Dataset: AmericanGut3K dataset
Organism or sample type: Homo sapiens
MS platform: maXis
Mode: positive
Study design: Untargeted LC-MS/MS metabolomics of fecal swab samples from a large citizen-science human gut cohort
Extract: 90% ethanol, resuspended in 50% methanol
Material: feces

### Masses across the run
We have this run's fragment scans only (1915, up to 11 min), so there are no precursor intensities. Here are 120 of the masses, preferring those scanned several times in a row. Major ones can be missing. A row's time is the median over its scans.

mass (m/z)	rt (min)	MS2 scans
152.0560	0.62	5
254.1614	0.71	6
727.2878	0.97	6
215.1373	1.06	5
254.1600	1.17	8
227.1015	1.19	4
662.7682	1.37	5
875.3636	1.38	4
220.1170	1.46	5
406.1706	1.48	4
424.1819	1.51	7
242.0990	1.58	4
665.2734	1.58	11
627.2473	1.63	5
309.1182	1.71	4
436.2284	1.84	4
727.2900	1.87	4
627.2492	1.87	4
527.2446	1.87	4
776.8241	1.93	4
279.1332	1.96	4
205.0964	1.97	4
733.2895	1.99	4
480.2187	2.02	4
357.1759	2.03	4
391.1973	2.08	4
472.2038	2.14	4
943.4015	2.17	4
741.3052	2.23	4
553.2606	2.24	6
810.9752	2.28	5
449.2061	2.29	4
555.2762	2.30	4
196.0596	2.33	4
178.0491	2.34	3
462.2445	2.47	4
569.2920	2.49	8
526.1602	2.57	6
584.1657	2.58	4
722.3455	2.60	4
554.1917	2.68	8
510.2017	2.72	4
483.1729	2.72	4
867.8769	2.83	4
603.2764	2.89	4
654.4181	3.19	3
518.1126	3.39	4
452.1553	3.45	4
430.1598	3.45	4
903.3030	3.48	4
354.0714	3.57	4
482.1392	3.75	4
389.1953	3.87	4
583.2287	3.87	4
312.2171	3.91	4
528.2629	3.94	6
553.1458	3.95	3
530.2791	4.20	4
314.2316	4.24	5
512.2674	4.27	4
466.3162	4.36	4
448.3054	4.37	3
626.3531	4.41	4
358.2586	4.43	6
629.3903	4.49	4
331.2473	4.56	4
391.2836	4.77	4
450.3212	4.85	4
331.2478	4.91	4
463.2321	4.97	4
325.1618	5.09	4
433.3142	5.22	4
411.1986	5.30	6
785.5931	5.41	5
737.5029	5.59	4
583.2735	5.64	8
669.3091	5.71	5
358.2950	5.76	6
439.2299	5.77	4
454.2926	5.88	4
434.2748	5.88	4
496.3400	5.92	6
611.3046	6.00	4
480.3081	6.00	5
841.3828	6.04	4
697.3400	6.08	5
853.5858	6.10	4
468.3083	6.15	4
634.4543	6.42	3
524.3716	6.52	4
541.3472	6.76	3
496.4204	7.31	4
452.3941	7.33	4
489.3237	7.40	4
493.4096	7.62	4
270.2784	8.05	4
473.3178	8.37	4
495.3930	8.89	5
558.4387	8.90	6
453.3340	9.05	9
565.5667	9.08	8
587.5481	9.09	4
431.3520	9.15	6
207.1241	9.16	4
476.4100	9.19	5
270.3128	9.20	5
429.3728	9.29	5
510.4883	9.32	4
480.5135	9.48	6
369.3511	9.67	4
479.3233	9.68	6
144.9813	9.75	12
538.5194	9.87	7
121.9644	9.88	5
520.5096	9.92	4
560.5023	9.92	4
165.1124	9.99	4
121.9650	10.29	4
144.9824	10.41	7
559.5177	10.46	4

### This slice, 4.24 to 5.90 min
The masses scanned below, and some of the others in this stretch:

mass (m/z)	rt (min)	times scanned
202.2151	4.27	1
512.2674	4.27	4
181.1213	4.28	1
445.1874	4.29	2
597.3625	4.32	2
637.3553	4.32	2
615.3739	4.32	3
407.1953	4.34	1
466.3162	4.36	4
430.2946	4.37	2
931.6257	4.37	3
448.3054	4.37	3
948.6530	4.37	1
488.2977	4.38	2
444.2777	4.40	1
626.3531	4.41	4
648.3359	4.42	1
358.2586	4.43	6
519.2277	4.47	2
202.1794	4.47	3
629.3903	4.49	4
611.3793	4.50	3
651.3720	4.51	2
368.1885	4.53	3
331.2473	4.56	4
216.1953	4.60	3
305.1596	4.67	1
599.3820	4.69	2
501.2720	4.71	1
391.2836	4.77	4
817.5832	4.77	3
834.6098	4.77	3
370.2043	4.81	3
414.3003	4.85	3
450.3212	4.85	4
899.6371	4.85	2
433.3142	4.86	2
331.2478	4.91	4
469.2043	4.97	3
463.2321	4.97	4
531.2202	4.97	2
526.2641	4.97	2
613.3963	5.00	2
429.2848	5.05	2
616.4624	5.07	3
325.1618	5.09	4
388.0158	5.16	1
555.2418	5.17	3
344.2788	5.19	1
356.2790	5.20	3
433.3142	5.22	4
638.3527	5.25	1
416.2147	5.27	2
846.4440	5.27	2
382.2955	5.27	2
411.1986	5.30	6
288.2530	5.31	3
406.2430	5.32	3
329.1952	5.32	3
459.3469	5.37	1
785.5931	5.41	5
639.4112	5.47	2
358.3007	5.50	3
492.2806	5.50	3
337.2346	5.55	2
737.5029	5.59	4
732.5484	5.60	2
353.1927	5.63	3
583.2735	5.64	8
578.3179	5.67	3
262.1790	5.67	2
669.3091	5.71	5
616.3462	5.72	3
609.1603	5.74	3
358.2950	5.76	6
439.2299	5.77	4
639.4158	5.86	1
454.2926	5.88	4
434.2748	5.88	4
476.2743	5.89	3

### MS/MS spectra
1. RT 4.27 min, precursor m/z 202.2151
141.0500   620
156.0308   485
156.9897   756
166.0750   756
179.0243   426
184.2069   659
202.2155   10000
Tentative composition C12H28NO+. A better scan would help confirm this.

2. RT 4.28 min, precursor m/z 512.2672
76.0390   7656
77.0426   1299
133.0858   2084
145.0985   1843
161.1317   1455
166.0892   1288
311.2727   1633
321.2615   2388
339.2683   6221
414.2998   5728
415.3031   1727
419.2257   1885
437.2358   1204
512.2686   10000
Low-mass fragments fit 161.1317 C12H17+, 76.0390 C2H6NO2+. Tentative formulas, best first: C26H42NO7S+ 0.43. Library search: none.

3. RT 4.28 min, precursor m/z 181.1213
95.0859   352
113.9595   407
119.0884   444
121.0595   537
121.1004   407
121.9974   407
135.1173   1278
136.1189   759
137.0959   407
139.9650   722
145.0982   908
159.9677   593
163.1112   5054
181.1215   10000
Likely formula C11H16O2 ([M+H]+, ion C11H17O2+). Estimated probability 0.87.
Peak assignments: 95.0859 C7H11+ loss of C4H6O2; 121.1004 C9H13+ loss of C2H4O2; 137.0959 C9H13O+ loss of C2H4O; 163.1112 C11H15O+ loss of H2O; 181.1215 C11H17O2+ precursor
Ranked candidates for C11H16O2 [M+H]+: Dihydroactinidiolide, CC1(C)CCCC2(C)OC(=O)C=C12: 0.24; 6-methyl-3-methylidene-1-oxaspiro[4.5]decan-2-one, C=C1CC2(CCCCC2C)OC1=O: 0.03; 4,4,7a-trimethyl-6,7-dihydro-2H-1-benzofuran-5-one, CC12CCC(=O)C(C)(C)C1=CCO2: 0.03; something else: 0.70

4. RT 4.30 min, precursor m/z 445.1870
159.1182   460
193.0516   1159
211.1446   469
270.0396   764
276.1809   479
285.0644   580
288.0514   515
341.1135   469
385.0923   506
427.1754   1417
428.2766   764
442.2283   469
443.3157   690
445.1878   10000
Mass differences fit H2O to 427.1754. Tentative formulas, best first: C23H30N2O5P+ 0.22; C22H26FN4O5+ 0.16. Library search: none.

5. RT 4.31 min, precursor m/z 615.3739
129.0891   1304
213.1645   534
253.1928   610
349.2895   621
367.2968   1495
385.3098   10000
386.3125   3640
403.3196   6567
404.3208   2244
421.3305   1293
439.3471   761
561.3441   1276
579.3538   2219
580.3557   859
Likely formula C32H54O11 ([M+H]+, ion C32H55O11+). Estimated probability 0.97. Class: Steroids and steroid derivatives.
Peak assignments: 129.0891 C7H13O2+; 253.1928 C19H25+; 349.2895 C19H41O5+; 385.3098 C26H41O2+; 403.3196 C26H43O3+; 421.3305 C26H45O4+

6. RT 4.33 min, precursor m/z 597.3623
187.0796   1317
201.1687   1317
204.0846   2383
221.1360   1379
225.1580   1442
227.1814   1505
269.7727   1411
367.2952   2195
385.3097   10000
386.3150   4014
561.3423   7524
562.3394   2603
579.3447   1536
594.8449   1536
Appears at about the same time as scan 5, and together they fit one molecule, C32H54O11, as [M+H]+ there and [M+H-H2O]+ here. So this ion is probably C32H53O10+.
Peak assignments: 221.1360 C10H21O5+; 367.2952 C26H39O+; 385.3097 C26H41O2+; 561.3423 C32H49O8+ loss of 2 H2O; 579.3447 C32H51O9+ loss of H2O

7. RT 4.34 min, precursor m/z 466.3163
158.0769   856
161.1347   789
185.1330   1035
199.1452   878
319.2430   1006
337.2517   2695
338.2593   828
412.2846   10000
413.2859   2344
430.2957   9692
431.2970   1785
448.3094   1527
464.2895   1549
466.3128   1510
C26H43NO6, seen as [M+H]+. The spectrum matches glycocholic acid, CC(CCC(=O)NCC(=O)O)C1CCC2C3C(O)CC4CC(O)CCC4(C)C3CC(O)C12C (MSI level 2). A positional isomer or stereoisomer could give the same spectrum. Class: Steroids and steroid derivatives.
Peak assignments: 199.1452 C15H19+; 319.2430 C17H35O5+; 337.2517 C24H33O+; 412.2846 C26H38NO3+ loss of 3 H2O; 466.3128 C26H44NO6+ precursor

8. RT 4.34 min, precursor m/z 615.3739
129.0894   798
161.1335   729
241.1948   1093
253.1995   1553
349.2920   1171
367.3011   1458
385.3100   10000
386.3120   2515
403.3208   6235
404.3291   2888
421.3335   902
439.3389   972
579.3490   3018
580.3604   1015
Likely formula C32H54O11 ([M+H]+, ion C32H55O11+). Estimated probability 0.95. Class: Steroids and steroid derivatives.
Peak assignments: 129.0894 C7H13O2+; 241.1948 C18H25+; 349.2920 C19H41O5+; 385.3100 C26H41O2+; 403.3208 C26H43O3+; 439.3389 C26H47O5+; 579.3490 C32H51O9+ loss of 2 H2O; 580.3604 C32H52O9+•

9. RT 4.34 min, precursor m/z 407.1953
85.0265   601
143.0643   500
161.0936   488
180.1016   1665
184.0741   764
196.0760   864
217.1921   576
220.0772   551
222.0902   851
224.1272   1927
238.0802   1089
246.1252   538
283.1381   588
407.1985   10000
Formula: undetermined. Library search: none.

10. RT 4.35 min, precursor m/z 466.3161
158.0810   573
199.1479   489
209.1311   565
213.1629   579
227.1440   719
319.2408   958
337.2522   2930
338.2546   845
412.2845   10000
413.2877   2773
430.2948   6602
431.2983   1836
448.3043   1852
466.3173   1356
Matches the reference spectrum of glycocholic acid. Formula C26H43NO6, ion [M+H]+, structure C1(O)CCC2(C)C(C1)CC(O)C1C2CC(O)C2(C)C(C(C)CCC(=O)NCC(=O)O)CCC12. Regioisomers cannot be ruled out by MS2. Compound class: Lipids and lipid-like molecules / Steroids and steroid derivatives.
Peak assignments: 158.0810 C7H12NO3+ (*C(C)CCC(=O)NCC(=O)O); 199.1479 C15H19+; 209.1311 C16H17+; 213.1629 C16H21+; 319.2408 C24H31+; 337.2522 C24H33O+; 412.2845 C26H38NO3+ loss of 3 H2O; 430.2948 C26H40NO4+ loss of 2 H2O; 448.3043 C26H42NO5+ loss of H2O; 466.3173 C26H44NO6+ precursor

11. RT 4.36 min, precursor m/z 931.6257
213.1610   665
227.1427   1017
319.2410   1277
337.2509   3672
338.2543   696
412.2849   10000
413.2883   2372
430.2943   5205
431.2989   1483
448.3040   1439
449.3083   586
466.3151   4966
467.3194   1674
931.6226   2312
Comes out with scan 7, and together they fit one molecule, C26H43NO6, as [M+H]+ there and [2M+H]+ here. That would make the ion C52H87N2O12+.
Peak assignments: 213.1610 C16H21+; 227.1427 C16H19O+; 319.2410 C24H31+; 337.2509 C24H33O+; 448.3040 C26H42NO5+; 466.3151 C26H44NO6+; 931.6226 C52H87N2O12+ precursor

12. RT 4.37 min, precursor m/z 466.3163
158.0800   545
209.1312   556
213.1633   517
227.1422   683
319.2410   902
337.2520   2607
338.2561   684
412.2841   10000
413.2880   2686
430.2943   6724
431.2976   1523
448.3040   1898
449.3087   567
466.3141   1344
Neutral formula C26H43NO6 ([M+H]+); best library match glycocholic acid, SMILES CC(CCC(=O)NCC(=O)O)C1CCC2C3C(O)CC4CC(O)CCC4(C)C3CC(O)C12C. Belongs to Lipids and lipid-like molecules > Steroids and steroid derivatives.
Peak assignments: 158.0800 C7H12NO3+ (*C(C)CCC(=O)NCC(=O)O); 209.1312 C16H17+; 213.1633 C16H21+; 227.1422 C16H19O+; 319.2410 C24H31+; 337.2520 C24H33O+; 412.2841 C26H38NO3+ loss of 3 H2O; 430.2943 C26H40NO4+ loss of 2 H2O; 448.3040 C26H42NO5+ loss of H2O; 466.3141 C26H44NO6+ precursor

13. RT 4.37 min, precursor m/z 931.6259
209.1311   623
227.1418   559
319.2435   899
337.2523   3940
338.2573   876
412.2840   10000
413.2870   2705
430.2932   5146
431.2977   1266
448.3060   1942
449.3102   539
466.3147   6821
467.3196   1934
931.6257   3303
Appears at about the same time as scan 7, and together they fit one molecule, C26H43NO6, as [M+H]+ there and [2M+H]+ here. That would make the ion C52H87N2O12+.
Peak assignments: 209.1311 C16H17+; 227.1418 C16H19O+; 319.2435 C17H35O5+; 337.2523 C24H33O+; 430.2932 C26H40NO4+; 466.3147 C26H44NO6+; 931.6257 C52H87N2O12+ precursor

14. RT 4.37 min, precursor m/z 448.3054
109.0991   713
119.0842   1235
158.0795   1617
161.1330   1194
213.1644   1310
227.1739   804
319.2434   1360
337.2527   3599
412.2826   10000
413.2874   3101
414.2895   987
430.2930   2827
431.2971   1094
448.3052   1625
Appears at about the same time as scan 7, and together they fit one molecule, C26H43NO6, as [M+H]+ there and [M+H-H2O]+ here. The ion is then C26H42NO5+.
Peak assignments: 109.0991 C8H13+; 119.0842 C9H11+; 158.0795 C7H12NO3+; 319.2434 C17H35O5+; 337.2527 C24H33O+; 412.2826 C26H38NO3+ loss of 2 H2O; 430.2930 C26H40NO4+ loss of H2O; 448.3052 C26H42NO5+ precursor

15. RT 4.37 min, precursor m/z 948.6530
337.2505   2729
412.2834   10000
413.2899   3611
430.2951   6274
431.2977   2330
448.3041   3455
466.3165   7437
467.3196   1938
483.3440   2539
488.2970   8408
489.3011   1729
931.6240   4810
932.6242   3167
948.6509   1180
Appears at about the same time as scan 7, and together they fit one molecule, C26H43NO6, as [M+H]+ there and [2M+NH4]+ here. Tentatively glycocholic acid, CC(CCC(=O)NCC(=O)O)C1CCC2C3C(O)CC4CC(O)CCC4(C)C3CC(O)C12C or a related isomer (C26H43NO6, [2M+NH4]+). This ion alone may not settle the call. Estimated probability 0.51.
Peak assignments: 337.2505 C24H33O+; 412.2834 C26H38NO3+; 448.3041 C26H42NO5+; 483.3440 C31H47O4+; 488.2970 C28H42NO6+; 931.6240 C52H87N2O12+ loss of NH3; 932.6242 C52H88N2O12+•; 948.6509 C52H90N3O12+ precursor

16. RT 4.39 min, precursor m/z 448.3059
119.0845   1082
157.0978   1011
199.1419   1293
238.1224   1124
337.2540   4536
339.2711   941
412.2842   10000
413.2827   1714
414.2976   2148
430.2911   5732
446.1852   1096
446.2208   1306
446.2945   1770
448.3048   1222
Comes out with scan 7, and the two masses fit one molecule, C26H43NO6, as [M+H]+ there and [M+H-H2O]+ here. So this ion is probably C26H42NO5+.
Peak assignments: 119.0845 C9H11+; 238.1224 C16H16NO+; 412.2842 C26H38NO3+ loss of 2 H2O; 430.2911 C26H40NO4+ loss of H2O; 448.3048 C26H42NO5+ precursor
Ranked candidates: 7-oxo-glycolithocholate, CC(CCC(=O)NCC(=O)O)C1CCC2C3C(=O)CC4CC(O)CCC4(C)C3CCC12C as [M+H]+: 0.13; CC(CCC(=O)NCC(=O)O)C1CCC2C3CC(O)C4CC(O)CCC4(C)C3CC(O)C12C as [M+H-H2O]+: 0.03; something else: 0.84

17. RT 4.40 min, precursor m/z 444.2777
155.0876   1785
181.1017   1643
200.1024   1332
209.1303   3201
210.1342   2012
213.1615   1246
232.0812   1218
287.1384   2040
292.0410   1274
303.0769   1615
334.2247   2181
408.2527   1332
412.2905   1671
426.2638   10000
Mass differences fit H2O to 426.2638, 2 H2O to 408.2527. Formula: undetermined. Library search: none.

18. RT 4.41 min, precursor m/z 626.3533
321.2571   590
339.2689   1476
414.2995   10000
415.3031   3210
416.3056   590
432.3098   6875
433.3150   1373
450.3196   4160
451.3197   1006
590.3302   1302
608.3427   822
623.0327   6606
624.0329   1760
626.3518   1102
Likely formula C32H51NO11 ([M+H]+, ion C32H52NO11+). Estimated probability 0.94. Class: Steroids and steroid derivatives.
Peak assignments: 321.2571 C24H33+; 414.2995 C26H40NO3+; 432.3098 C26H42NO4+; 450.3196 C26H44NO5+; 590.3302 C32H48NO9+ loss of 2 H2O; 608.3427 C32H50NO10+ loss of H2O; 626.3518 C32H52NO11+ precursor
Ranked candidates for C32H51NO11 [M+H]+: Glycochenodeoxycholic acid 3-glucuronide, CC(CCC(=O)NCC(=O)O)C1CCC2C3C(O)CC4CC(OC5OC(C(=O)O)C(O)C(O)C5O)CCC4(C)C3CCC12C: 0.23; CC(CCC(=O)NCC(=O)O)C1CCC2C3CCC4CC(OC5OC(C(=O)O)C(O)C(O)C5O)CCC4(C)C3CC(O)C12C (in silico): 0.08; something else: 0.69

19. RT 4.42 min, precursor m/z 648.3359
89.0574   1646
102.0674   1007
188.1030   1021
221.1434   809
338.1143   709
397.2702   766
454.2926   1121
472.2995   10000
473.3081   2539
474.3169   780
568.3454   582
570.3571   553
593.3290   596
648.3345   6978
Appears at about the same time as scan 18, and together they fit one molecule, C32H51NO11, as [M+H]+ there and [M+Na]+ here. The ion is then C32H51NNaO11+.
Peak assignments: 188.1030 C10H15NNaO+; 472.2995 C26H43NNaO5+; 648.3345 C32H51NNaO11+ precursor
Ranked candidates for C32H51NO11 [M+Na]+: Glycochenodeoxycholic acid 3-glucuronide, CC(CCC(=O)NCC(=O)O)C1CCC2C3C(O)CC4CC(OC5OC(C(=O)O)C(O)C(O)C5O)CCC4(C)C3CCC12C: 0.21; CC(CCC(=O)NCC(=O)O)C1CCC2C3CCC4CC(OC5OC(C(=O)O)C(O)C(O)C5O)CCC4(C)C3CC(O)C12C (in silico): 0.04; something else: 0.75

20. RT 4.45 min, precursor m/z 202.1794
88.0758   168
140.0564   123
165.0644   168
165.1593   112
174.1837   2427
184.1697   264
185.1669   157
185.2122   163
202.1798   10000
Likely formula C11H23NO2 ([M+H]+, ion C11H24NO2+). Estimated probability 0.94.
Peak assignments: 88.0758 C4H10NO+; 174.1837 C10H24NO+ loss of CO; 202.1798 C11H24NO2+ precursor

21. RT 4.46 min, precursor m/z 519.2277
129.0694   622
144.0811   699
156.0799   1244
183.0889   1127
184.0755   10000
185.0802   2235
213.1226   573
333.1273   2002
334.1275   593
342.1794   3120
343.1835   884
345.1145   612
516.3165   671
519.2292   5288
Low-mass fragments fit 156.0799 C11H10N+, 129.0694 C10H9+. Formula: undetermined. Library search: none.

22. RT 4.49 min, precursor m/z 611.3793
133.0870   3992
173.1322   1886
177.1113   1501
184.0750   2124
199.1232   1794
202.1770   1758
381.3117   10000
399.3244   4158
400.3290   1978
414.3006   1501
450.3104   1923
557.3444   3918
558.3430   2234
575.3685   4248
Ion formula C33H55O10+; adduct and structure open. Estimated probability 0.95. Class: Steroids and steroid derivatives.
Peak assignments: 173.1322 C13H17+; 177.1113 C8H17O4+; 381.3117 C27H41O+; 399.3244 C27H43O2+; 450.3104 C30H42O3+•; 557.3444 C33H49O7+ loss of 3 H2O

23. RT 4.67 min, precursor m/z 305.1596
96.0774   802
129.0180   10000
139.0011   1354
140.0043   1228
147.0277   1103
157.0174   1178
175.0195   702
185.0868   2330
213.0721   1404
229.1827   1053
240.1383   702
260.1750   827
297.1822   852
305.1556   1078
Likely formula C14H24O7 ([M+H]+, ion C14H25O7+). Estimated probability 0.76. Class: Carboxylic acids and derivatives.
Peak assignments: 129.0180 C5H5O4+; 147.0277 C5H7O5+; 305.1556 C14H25O7+ precursor
Ranked candidates for C14H24O7 [M+H]+: 5-butoxy-3-butoxycarbonyl-3-hydroxy-5-oxopentanoic acid, CCCCOC(=O)CC(O)(CC(=O)O)C(=O)OCCCC: 0.13; 1,3-Dibutyl citrate, CCCCOC(=O)CC(O)(CC(=O)OCCCC)C(=O)O: 0.06; CCCCCCOC(=O)CC(O)(CC(=O)OCC)C(=O)O: 0.04; 5-ethoxy-3-hexoxycarbonyl-3-hydroxy-5-oxopentanoic acid, CCCCCCOC(=O)C(O)(CC(=O)O)CC(=O)OCC: 0.04; CCC(C)OC(=O)CC(O)(CC(=O)OC(C)CC)C(=O)O: 0.04; something else: 0.69

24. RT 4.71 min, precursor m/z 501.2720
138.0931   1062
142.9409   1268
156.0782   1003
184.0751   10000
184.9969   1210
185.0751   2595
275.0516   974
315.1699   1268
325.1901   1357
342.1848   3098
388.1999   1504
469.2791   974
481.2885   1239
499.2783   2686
Formula: undetermined. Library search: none.

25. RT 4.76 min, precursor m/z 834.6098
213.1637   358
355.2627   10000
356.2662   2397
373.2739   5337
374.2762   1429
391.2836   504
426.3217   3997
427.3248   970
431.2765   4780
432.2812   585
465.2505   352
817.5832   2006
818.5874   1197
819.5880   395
Ion formula C48H84NO10+; adduct and structure open. Estimated probability 0.97. Class: Steroids and steroid derivatives.
Peak assignments: 355.2627 C24H35O2+; 426.3217 C32H42+•; 431.2765 C26H39O5+; 818.5874 C48H82O10+•

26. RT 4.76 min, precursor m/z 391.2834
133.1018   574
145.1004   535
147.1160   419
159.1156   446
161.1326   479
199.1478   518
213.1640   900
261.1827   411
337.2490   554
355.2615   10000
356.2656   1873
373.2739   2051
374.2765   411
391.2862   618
Ion formula C24H39O4+; adduct and structure open. Estimated probability 1.00. Class: Steroids and steroid derivatives.
Peak assignments: 145.1004 C11H13+; 147.1160 C11H15+; 159.1156 C12H15+; 199.1478 C15H19+; 261.1827 C17H25O2+; 337.2490 C24H33O+ loss of 3 H2O; 355.2615 C24H35O2+ loss of 2 H2O; 373.2739 C24H37O3+ loss of H2O

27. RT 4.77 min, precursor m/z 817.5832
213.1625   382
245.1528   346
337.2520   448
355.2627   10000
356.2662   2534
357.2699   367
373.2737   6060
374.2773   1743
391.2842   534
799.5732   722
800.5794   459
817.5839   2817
Ion formula C48H81O10+; adduct and structure open. Estimated probability 1.00. Class: Steroids and steroid derivatives.
Peak assignments: 337.2520 C24H33O+; 355.2627 C24H35O2+; 373.2737 C24H37O3+; 391.2842 C24H39O4+; 817.5839 C48H81O10+ precursor

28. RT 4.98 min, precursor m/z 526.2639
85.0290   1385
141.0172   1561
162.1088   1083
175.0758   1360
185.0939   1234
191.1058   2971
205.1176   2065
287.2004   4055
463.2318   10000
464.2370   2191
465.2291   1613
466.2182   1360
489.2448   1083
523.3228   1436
Likely formula C26H36O10 ([M+NH4]+, ion C26H40NO10+). A better scan would help confirm this. Estimated probability 0.89.
Peak assignments: 85.0290 C4H5O2+; 141.0172 C6H5O4+; 185.0939 C13H13O+; 191.1058 C12H15O2+; 287.2004 C19H27O2+; 463.2318 C25H35O8+ loss of CH5NO2; 465.2291 C24H35NO8+•; 466.2182 C24H34O9+•

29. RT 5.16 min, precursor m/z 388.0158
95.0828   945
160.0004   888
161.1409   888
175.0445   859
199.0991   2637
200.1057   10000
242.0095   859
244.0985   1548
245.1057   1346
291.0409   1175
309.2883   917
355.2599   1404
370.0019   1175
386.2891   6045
Mass differences fit H2O to 370.0019. Formula: undetermined. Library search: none.

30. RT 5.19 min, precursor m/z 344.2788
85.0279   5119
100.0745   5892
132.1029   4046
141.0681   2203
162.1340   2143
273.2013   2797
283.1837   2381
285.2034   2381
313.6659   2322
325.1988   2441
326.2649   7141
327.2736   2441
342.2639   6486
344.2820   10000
Tentative composition C19H38NO4+.

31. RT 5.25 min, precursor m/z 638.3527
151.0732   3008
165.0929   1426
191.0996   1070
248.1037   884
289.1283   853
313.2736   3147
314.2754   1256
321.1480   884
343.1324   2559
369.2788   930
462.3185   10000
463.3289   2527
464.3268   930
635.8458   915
Tentative composition C33H52NO11+. Estimated probability 0.55.
Peak assignments: 151.0732 C9H11O2+; 248.1037 C17H14NO+; 321.1480 C21H21O3+; 369.2788 C25H37O2+; 462.3185 C27H44NO5+; 463.3289 C27H45NO5+•

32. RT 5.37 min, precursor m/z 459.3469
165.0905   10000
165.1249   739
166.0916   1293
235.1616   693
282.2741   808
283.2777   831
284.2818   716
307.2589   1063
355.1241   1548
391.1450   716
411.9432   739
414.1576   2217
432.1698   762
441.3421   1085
Tentative composition C29H47O4+. Estimated probability 0.79. Class: Prenol lipids.
Peak assignments: 165.0905 C10H13O2+; 165.1249 C11H17O+; 307.2589 C20H35O2+

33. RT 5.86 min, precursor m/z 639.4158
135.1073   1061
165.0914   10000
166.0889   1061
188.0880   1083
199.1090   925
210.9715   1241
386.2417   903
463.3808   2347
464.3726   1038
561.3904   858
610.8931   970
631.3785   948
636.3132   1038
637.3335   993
Mass differences fit C6H8O6 to 463.3808. Formula: undetermined. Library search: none.

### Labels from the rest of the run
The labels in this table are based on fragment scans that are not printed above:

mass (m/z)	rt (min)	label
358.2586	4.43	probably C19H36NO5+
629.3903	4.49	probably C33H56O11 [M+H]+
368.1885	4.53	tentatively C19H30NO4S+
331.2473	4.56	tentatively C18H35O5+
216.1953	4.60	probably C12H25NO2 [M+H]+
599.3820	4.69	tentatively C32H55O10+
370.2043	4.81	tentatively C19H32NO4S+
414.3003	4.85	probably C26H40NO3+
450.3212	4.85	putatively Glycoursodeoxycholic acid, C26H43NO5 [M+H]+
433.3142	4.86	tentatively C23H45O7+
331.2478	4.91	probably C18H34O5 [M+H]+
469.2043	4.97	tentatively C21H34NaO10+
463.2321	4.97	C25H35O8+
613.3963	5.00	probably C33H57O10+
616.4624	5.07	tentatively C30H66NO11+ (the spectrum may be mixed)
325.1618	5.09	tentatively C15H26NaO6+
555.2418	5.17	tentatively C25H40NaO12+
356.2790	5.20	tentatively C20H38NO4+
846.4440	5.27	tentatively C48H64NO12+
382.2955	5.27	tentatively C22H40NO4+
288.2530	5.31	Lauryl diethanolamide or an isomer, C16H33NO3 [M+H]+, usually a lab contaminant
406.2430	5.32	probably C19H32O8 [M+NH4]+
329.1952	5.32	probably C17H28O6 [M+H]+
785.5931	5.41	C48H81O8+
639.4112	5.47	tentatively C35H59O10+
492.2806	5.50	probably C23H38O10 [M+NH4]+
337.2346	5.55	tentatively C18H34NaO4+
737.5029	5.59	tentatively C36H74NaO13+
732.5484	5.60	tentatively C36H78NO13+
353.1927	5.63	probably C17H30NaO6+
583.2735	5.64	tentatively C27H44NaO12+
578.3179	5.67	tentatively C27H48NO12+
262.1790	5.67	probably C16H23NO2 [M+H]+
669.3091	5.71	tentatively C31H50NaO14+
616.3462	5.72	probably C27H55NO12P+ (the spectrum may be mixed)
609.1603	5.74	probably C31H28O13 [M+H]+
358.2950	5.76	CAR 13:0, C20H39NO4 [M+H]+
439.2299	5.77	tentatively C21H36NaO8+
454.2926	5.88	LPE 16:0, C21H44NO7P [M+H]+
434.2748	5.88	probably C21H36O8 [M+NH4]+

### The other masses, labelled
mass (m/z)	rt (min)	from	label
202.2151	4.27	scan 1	tentatively C12H28NO+
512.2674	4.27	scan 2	no label
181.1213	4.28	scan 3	probably C11H16O2 [M+H]+
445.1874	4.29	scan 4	no label
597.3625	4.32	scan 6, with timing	probably [M+H-H2O]+ of the molecule that gives 615.3739 (C32H54O11)
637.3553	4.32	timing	probably [M+Na]+ of the molecule that gives 615.3739 (C32H54O11)
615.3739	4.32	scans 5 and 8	probably C32H54O11 [M+H]+
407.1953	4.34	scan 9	no label
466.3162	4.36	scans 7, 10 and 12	putatively glycocholic acid, C26H43NO6 [M+H]+
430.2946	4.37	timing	probably [M+H-2H2O]+ of the molecule that gives 466.3162 (putatively glycocholic acid)
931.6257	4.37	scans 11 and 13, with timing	probably [2M+H]+ of the molecule that gives 466.3162 (putatively glycocholic acid)
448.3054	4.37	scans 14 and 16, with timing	probably [M+H-H2O]+ of the molecule that gives 466.3162 (putatively glycocholic acid)
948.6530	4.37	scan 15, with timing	probably [2M+NH4]+ of the molecule that gives 466.3162 (putatively glycocholic acid)
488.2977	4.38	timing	probably [M+Na]+ of the molecule that gives 466.3162 (putatively glycocholic acid)
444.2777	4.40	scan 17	no label
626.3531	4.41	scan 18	probably C32H51NO11 [M+H]+
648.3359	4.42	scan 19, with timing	probably [M+Na]+ of the molecule that gives 626.3531 (C32H51NO11)
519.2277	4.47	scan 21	no label
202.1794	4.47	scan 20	probably C11H23NO2 [M+H]+
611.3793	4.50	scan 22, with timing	probably [M+H-H2O]+ of the molecule that gives 629.3903 (C33H56O11)
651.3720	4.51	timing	probably [M+Na]+ of the molecule that gives 629.3903 (C33H56O11)
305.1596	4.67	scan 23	probably C14H24O7 [M+H]+
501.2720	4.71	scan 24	no label
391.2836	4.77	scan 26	C24H39O4+
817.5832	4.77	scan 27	C48H81O10+
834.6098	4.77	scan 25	C48H84NO10+
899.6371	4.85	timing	probably [2M+H]+ of the molecule that gives 450.3212 (putatively Glycoursodeoxycholic acid)
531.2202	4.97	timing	probably [M+Na]+ of the molecule that gives 526.2641 (C26H36O10)
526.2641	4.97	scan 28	probably C26H36O10 [M+NH4]+
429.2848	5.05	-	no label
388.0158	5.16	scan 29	no label
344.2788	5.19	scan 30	tentatively C19H38NO4+
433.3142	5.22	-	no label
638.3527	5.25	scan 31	tentatively C33H52NO11+
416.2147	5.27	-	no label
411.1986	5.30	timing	probably [M+Na]+ of the molecule that gives 406.2430 (C19H32O8)
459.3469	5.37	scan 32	tentatively C29H47O4+
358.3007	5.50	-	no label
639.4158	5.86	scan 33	no label
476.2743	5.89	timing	probably [M+Na]+ of the molecule that gives 454.2926 (LPE 16:0)

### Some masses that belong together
- At 4.32 min, 3 masses probably come from one molecule, C32H54O11: 615.3739 [M+H]+, 637.3553 [M+Na]+ and 597.3625 [M+H-H2O]+.
- At 4.36 min, 6 masses probably come from one molecule, putatively glycocholic acid (C26H43NO6): 466.3162 [M+H]+, 488.2977 [M+Na]+, 448.3054 [M+H-H2O]+, 430.2946 [M+H-2H2O]+, 931.6257 [2M+H]+ and 948.6530 [2M+NH4]+.
- At 4.41 min, 2 masses probably come from one molecule, C32H51NO11: 626.3531 [M+H]+ and 648.3359 [M+Na]+.
- At 4.49 min, 3 masses probably come from one molecule, C33H56O11: 629.3903 [M+H]+, 651.3720 [M+Na]+ and 611.3793 [M+H-H2O]+.
- At 4.85 min, 2 masses probably come from one molecule, putatively Glycoursodeoxycholic acid (C26H43NO5): 450.3212 [M+H]+ and 899.6371 [2M+H]+.
- At 4.97 min, 2 masses probably come from one molecule, C26H36O10: 526.2641 [M+NH4]+ and 531.2202 [M+Na]+.
- At 5.32 min, 2 masses probably come from one molecule, C19H32O8: 406.2430 [M+NH4]+ and 411.1986 [M+Na]+.
- At 5.88 min, 2 masses probably come from one molecule, LPE 16:0 (C21H44NO7P): 454.2926 [M+H]+ and 476.2743 [M+Na]+.